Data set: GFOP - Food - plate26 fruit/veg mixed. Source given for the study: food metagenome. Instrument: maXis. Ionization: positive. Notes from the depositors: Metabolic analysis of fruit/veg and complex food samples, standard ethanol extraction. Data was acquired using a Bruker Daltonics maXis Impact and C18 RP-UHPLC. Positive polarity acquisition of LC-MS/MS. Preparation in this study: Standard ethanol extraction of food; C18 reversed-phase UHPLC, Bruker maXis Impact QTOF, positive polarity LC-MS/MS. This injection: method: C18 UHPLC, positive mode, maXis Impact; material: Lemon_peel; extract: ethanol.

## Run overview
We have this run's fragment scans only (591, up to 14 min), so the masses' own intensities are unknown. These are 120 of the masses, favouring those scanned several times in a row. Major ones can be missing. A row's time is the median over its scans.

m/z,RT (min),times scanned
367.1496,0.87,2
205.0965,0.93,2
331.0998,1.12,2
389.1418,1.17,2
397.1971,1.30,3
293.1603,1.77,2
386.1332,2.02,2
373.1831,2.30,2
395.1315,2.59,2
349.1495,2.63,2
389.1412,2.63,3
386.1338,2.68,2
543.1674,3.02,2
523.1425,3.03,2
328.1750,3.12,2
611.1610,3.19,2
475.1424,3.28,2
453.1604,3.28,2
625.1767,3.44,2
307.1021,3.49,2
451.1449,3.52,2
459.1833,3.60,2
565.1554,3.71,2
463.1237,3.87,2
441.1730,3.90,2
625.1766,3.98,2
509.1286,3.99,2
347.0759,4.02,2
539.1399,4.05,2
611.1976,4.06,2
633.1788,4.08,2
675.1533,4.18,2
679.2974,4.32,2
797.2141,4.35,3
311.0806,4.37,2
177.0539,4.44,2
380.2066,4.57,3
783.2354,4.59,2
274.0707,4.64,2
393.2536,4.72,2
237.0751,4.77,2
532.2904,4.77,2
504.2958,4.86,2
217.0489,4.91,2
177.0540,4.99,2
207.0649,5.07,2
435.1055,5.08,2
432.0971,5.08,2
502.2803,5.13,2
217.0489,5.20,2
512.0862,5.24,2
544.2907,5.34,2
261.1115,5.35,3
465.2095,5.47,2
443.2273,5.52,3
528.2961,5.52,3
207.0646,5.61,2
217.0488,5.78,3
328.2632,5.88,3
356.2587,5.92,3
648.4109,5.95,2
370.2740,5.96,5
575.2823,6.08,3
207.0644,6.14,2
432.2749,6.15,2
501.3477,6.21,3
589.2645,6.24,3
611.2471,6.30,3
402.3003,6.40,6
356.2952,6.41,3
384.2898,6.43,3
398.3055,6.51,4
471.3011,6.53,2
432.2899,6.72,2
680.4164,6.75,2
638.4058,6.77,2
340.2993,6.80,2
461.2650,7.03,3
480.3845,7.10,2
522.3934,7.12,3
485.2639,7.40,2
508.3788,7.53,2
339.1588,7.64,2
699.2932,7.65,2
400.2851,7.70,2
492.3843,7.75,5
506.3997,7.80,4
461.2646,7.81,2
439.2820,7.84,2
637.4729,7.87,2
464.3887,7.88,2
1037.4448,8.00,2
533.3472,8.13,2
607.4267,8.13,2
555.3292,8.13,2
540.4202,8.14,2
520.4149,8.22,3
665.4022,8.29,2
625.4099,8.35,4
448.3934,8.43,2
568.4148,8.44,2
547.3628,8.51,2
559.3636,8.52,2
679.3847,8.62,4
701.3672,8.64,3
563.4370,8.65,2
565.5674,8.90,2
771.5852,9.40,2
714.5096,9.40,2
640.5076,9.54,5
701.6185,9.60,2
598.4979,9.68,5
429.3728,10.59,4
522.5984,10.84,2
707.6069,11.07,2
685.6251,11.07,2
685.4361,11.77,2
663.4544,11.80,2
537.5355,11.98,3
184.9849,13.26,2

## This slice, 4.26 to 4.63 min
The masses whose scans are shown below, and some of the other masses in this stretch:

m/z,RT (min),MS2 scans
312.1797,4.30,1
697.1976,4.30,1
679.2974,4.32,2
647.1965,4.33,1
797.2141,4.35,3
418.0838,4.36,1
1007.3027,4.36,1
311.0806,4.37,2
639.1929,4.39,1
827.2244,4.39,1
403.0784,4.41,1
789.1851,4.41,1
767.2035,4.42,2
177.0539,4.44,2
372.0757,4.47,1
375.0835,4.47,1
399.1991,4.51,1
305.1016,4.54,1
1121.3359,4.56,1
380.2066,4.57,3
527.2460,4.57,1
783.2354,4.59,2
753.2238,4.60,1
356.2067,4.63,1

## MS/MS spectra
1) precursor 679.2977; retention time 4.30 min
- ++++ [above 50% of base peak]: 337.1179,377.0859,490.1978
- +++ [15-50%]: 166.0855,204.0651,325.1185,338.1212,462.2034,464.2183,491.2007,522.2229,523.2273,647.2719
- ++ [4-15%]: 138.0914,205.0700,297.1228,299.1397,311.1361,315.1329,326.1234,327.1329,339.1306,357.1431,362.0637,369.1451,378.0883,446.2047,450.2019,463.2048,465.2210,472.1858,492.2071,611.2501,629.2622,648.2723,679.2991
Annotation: Tentatively Hv-NCC-1, COC(=O)C1C(=O)c2c([nH]c(Cc3[nH]c(C=O)c(C)c3CCO)c2C)C1c1[nH]c(CC2NC(=O)C(C(O)CO)=C2C)c(C)c1CCC(=O)O (C35H42N4O10, [M+H]+). Class: Tetrapyrroles and derivatives.
Peak assignments:
- 679.2991 C35H43N4O10+ precursor
- 647.2719 C34H39N4O9+ loss of CH4O
- 629.2622 C34H37N4O8+
- 611.2501 C34H35N4O7+
- 446.2047 C26H28N3O4+
- 362.0637 C20H12NO6+
- 357.1431 C19H21N2O5+
- 337.1179 C19H17N2O4+
- 327.1329 C18H19N2O4+
- 315.1329 C17H19N2O4+
- 297.1228 C17H17N2O3+
- 204.0651 C11H10NO3+
- 166.0855 C9H12NO2+
- 138.0914 C8H12NO+
Ranked candidates for C35H42N4O10 [M+H]+:
- Hv-NCC-1, COC(=O)C1C(=O)c2c([nH]c(Cc3[nH]c(C=O)c(C)c3CCO)c2C)C1c1[nH]c(CC2NC(=O)C(C(O)CO)=C2C)c(C)c1CCC(=O)O, p=67%
- something else, p=33%

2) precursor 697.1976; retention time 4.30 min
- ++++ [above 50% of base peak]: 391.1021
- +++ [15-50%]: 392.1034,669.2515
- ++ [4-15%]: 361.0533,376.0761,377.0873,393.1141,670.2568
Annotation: Ion C31H37O18+, likely [M+H]+ of C31H36O18; structure open.
Peak assignments:
- 393.1141 C19H21O9+
- 391.1021 C19H19O9+
- 377.0873 C18H17O9+
- 361.0533 C17H13O9+
Ranked candidates for C31H36O18 [M+H]+:
- COc1cc(-c2oc3c(OC)c(O)c(OC)c(OC)c3c(=O)c2OC2OC(COC(=O)CC(C)(O)CC(=O)O)C(O)C(O)C2O)ccc1O, p=26%
- something else, p=74%

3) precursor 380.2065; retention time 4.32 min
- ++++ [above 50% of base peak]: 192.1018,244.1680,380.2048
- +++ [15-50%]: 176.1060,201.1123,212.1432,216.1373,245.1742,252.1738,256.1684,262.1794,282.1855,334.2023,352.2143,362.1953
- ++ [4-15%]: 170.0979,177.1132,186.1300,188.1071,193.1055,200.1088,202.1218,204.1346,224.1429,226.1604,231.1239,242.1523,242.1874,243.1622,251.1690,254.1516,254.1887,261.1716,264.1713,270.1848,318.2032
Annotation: Ion C20H30NO6+, likely [M+H]+ of C20H29NO6; structure open.
Peak assignments:
- 380.2048 C20H30NO6+ precursor
- 362.1953 C20H28NO5+ loss of H2O
- 334.2023 C19H28NO4+ loss of CH2O2
- 318.2032 C19H28NO3+ loss of CH2O3
- 282.1855 C19H24NO+
- 270.1848 C18H24NO+ loss of C2H6O5
- 262.1794 C16H24NO2+ loss of C4H6O4
- 256.1684 C17H22NO+ loss of C3H8O5
- 254.1887 C18H24N+ loss of C2H6O6
- 254.1516 C17H20NO+
- 252.1738 C18H22N+
- 244.1680 C16H22NO+ loss of C4H8O5
- 242.1523 C16H20NO+ loss of C4H10O5
- 216.1373 C14H18NO+ loss of C6H12O5
- 212.1432 C15H18N+ loss of C5H12O6
- 202.1218 C13H16NO+ loss of C7H14O5
- 201.1123 C10H17O4+ loss of C10H13NO2
- 192.1018 C11H14NO2+ loss of C9H16O4
- 188.1071 C12H14NO+ loss of C8H16O5
- 176.1060 C11H14NO+

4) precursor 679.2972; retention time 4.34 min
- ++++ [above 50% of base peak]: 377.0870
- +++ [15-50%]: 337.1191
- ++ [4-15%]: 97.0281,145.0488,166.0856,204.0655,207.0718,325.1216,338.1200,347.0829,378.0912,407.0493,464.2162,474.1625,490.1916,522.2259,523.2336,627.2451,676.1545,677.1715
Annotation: Tentatively Hv-NCC-1, COC(=O)C1C(=O)c2c([nH]c(Cc3[nH]c(C=O)c(C)c3CCO)c2C)C1c1[nH]c(CC2NC(=O)C(C(O)CO)=C2C)c(C)c1CCC(=O)O (C35H42N4O10, [M+H]+). A better scan would help confirm this.
Peak assignments:
- 627.2451 C34H35N4O8+
- 474.1625 C26H24N3O6+
- 464.2162 C26H30N3O5+
- 407.0493 C20H11N2O8+
- 207.0718 C5H11N4O5+
- 204.0655 C11H10NO3+
- 166.0856 C9H12NO2+
- 145.0488 C6H9O4+
- 97.0281 C5H5O2+
Ranked candidates for C35H42N4O10 [M+H]+:
- Hv-NCC-1, COC(=O)C1C(=O)c2c([nH]c(Cc3[nH]c(C=O)c(C)c3CCO)c2C)C1c1[nH]c(CC2NC(=O)C(C(O)CO)=C2C)c(C)c1CCC(=O)O, p=61%
- something else, p=39%

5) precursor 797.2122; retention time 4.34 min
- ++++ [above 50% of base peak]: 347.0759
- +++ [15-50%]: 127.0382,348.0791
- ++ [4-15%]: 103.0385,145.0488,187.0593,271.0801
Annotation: The ion is C35H41O21+.
Peak assignments:
- 347.0759 C17H15O8+
- 271.0801 C12H15O7+
- 187.0593 C8H11O5+
- 145.0488 C6H9O4+
- 127.0382 C6H7O3+
- 103.0385 C4H7O3+

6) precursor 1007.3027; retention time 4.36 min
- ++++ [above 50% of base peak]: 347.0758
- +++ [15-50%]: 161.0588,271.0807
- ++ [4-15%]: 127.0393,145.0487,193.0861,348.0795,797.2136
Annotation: Tentative composition C46H55O25+.
Peak assignments:
- 797.2136 C35H41O21+
- 347.0758 C17H15O8+
- 271.0807 C12H15O7+
- 193.0861 C11H13O3+
- 161.0588 C10H9O2+
- 145.0487 C6H9O4+
- 127.0393 C6H7O3+

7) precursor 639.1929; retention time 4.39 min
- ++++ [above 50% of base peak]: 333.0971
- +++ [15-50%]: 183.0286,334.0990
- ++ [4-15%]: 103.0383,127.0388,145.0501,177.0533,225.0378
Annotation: The ion is C29H35O16+. Class: Flavonoids.
Peak assignments:
- 333.0971 C17H17O7+
- 225.0378 C10H9O6+
- 183.0286 C8H7O5+
- 177.0533 C10H9O3+
- 145.0501 C6H9O4+
- 127.0388 C6H7O3+
- 103.0383 C4H7O3+

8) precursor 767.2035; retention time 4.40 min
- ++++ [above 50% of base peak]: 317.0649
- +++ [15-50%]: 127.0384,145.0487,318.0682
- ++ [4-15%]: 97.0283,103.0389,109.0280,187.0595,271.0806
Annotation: The ion is C34H39O20+.
Peak assignments:
- 317.0649 C16H13O7+
- 271.0806 C12H15O7+
- 187.0595 C8H11O5+
- 145.0487 C6H9O4+
- 127.0384 C6H7O3+
- 109.0280 C6H5O2+
- 103.0389 C4H7O3+
- 97.0283 C5H5O2+

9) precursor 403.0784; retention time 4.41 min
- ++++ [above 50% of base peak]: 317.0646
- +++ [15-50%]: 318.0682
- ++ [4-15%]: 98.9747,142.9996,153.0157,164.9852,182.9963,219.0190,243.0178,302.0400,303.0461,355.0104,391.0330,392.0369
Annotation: Reads as metal adduct ion.

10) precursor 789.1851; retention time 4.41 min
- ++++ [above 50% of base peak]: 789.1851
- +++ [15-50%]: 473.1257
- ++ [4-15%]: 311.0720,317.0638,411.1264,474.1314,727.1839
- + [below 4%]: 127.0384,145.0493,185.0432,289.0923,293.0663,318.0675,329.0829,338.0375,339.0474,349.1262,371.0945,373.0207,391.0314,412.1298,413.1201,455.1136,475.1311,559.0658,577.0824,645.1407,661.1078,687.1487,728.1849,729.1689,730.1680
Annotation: Ion C34H38NaO20+, likely [M+Na]+ of C34H38O20; structure open. This ion alone may not settle the call.
Peak assignments:
- 789.1851 C34H38NaO20+ precursor
- 729.1689 C34H33O18+
- 727.1839 C33H36NaO17+ loss of CH2O3
- 311.0720 C12H16NaO8+
- 293.0663 C14H13O7+
- 289.0923 C12H17O8+
- 185.0432 C8H9O5+
- 145.0493 C6H9O4+
- 127.0384 C6H7O3+

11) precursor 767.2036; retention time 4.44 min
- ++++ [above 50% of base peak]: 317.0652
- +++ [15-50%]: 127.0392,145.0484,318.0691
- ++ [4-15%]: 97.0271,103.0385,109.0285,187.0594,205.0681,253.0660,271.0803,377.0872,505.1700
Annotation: Elutes with scan 10, and the two masses fit one molecule, C34H38O20, as [M+Na]+ there and [M+H]+ here. That would make the ion C34H39O20+.
Peak assignments:
- 505.1700 C25H29O11+
- 377.0872 C18H17O9+
- 317.0652 C16H13O7+
- 271.0803 C12H15O7+
- 187.0594 C8H11O5+
- 145.0484 C6H9O4+
- 127.0392 C6H7O3+
- 109.0285 C6H5O2+
- 103.0385 C4H7O3+
- 97.0271 C5H5O2+
Ranked candidates for C34H38O20 [M+H]+:
- COc1cc(-c2oc3cc(O)cc(O)c3c(=O)c2OC2OC(COC(=O)CC(C)(O)CC(=O)O)C(O)C(O)C2OC2OC(C)C(=O)C(O)C2O)ccc1O (in silico), p=11%
- something else, p=89%

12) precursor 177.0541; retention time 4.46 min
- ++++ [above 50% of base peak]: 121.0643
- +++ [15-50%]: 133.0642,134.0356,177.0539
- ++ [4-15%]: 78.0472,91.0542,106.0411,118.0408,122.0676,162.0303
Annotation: Putatively herniarin (C10H8O3, [M+H]+): COc1ccc2ccc(=O)oc2c1 A positional isomer or stereoisomer could give the same spectrum. Compound class: Phenylpropanoids and polyketides > Coumarins and derivatives.
Peak assignments:
- 177.0539 C10H9O3+ precursor
- 133.0642 C9H9O+ loss of CO2
- 121.0643 C8H9O+ loss of C2O2
- 91.0542 C7H7+ loss of C3H2O3

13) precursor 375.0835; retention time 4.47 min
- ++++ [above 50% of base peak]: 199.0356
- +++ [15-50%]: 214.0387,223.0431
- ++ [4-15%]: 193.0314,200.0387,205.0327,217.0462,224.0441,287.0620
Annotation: Elutes with scan 12, and the two masses fit one molecule, C10H8O3, as [M+H]+ there and [2M+Na]+ here. The ion is then C20H16NaO6+.
Peak assignments:
- 217.0462 C10H10NaO4+ loss of C10H6O2
- 199.0356 C10H8NaO3+ loss of C10H8O3

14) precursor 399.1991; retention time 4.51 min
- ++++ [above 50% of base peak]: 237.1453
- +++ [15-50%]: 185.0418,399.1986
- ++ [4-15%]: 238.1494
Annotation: Ion C18H32NaO8+, likely [M+Na]+ of C18H32O8; structure open. Class: Fatty Acyls.
Peak assignments:
- 399.1986 C18H32NaO8+ precursor
- 237.1453 C12H22NaO3+ loss of C6H10O5
- 185.0418 C6H10NaO5+

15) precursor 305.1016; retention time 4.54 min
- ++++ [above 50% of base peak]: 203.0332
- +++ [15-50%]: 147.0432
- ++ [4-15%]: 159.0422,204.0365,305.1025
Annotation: Neutral formula C16H16O6 ([M+H]+); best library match Oxypeucedanin, SMILES O(CC(O)C(C)(C)O)c1c2ccoc2cc2oc(=O)ccc12. Stereochemistry is not determined. (Phenylpropanoids and polyketides > Coumarins and derivatives).
Peak assignments:
- 305.1025 C16H17O6+ precursor
- 203.0332 C11H7O4+ (*Oc1c2ccoc2cc2oc(=O)ccc12)
- 159.0422 C10H7O2+ loss of C6H10O4
- 147.0432 C9H7O2+ loss of C7H10O4

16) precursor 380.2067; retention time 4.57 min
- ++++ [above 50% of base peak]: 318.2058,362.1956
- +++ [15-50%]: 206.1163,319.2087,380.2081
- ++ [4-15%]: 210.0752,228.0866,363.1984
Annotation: Tentative composition C20H30NO6+.
Peak assignments:
- 380.2081 C20H30NO6+ precursor
- 362.1956 C20H28NO5+ loss of H2O
- 318.2058 C19H28NO3+ loss of CH2O3
- 228.0866 C10H14NO5+ loss of C10H16O
- 210.0752 C10H12NO4+ loss of C10H18O2
- 206.1163 C12H16NO2+ loss of C8H14O4

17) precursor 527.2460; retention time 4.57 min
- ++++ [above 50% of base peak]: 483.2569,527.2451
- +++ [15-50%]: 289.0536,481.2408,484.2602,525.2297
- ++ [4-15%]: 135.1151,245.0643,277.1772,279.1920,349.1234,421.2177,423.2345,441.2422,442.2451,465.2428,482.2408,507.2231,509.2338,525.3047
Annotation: Ion C24H40NaO11+, likely [M+Na]+ of C24H40O11; structure open. Class: Prenol lipids.
Peak assignments:
- 527.2451 C24H40NaO11+ precursor
- 509.2338 C24H38NaO10+ loss of H2O
- 483.2569 C23H40NaO9+ loss of CO2
- 481.2408 C23H38NaO9+ loss of CH2O2
- 465.2428 C23H38NaO8+ loss of CH2O3
- 441.2422 C21H38NaO8+ loss of C3H2O3
- 349.1234 C16H22NaO7+ loss of C8H18O4
- 279.1920 C15H28NaO3+

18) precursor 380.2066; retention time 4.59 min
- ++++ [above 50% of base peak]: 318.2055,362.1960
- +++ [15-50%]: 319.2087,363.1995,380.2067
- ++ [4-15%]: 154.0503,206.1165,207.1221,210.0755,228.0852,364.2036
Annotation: Tentative composition C20H30NO6+.
Peak assignments:
- 380.2067 C20H30NO6+ precursor
- 362.1960 C20H28NO5+ loss of H2O
- 318.2055 C19H28NO3+ loss of CH2O3
- 228.0852 C10H14NO5+ loss of C10H16O
- 210.0755 C10H12NO4+ loss of C10H18O2
- 206.1165 C12H16NO2+ loss of C8H14O4
- 154.0503 C7H8NO3+

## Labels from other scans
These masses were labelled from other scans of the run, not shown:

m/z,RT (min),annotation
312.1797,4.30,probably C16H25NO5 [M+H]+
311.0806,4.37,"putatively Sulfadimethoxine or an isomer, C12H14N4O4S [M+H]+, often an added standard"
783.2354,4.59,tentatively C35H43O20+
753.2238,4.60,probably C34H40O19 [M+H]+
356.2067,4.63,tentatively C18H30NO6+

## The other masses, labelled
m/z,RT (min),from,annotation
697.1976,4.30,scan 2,probably C31H36O18 [M+H]+
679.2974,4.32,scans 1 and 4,"tentatively Hv-NCC-1, C35H42N4O10 [M+H]+"
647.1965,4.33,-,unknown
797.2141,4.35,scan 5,C35H41O21+
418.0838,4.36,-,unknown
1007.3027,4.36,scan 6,tentatively C46H55O25+
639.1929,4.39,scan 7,C29H35O16+
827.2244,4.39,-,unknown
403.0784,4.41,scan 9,probably a metal adduct ion
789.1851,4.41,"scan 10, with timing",probably [M+Na]+ of the molecule that gives 767.2035 (C34H38O20)
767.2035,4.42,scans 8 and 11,probably C34H38O20 [M+H]+
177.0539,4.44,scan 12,"putatively herniarin, C10H8O3 [M+H]+"
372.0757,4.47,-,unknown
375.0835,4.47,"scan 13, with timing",probably [2M+Na]+ of the molecule that gives 177.0539 (putatively herniarin)
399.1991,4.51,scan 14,probably C18H32O8 [M+Na]+
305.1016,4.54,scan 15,"putatively Oxypeucedanin, C16H16O6 [M+H]+"
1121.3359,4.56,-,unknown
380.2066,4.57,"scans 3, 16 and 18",probably C20H29NO6 [M+H]+
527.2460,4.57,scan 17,probably C24H40O11 [M+Na]+

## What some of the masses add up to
- At 4.42 min, 2 masses probably come from one molecule, C34H38O20: 767.2035 [M+H]+ and 789.1851 [M+Na]+.
- At 4.44 min, 2 masses probably come from one molecule, putatively herniarin (C10H8O3): 177.0539 [M+H]+ and 375.0835 [2M+Na]+.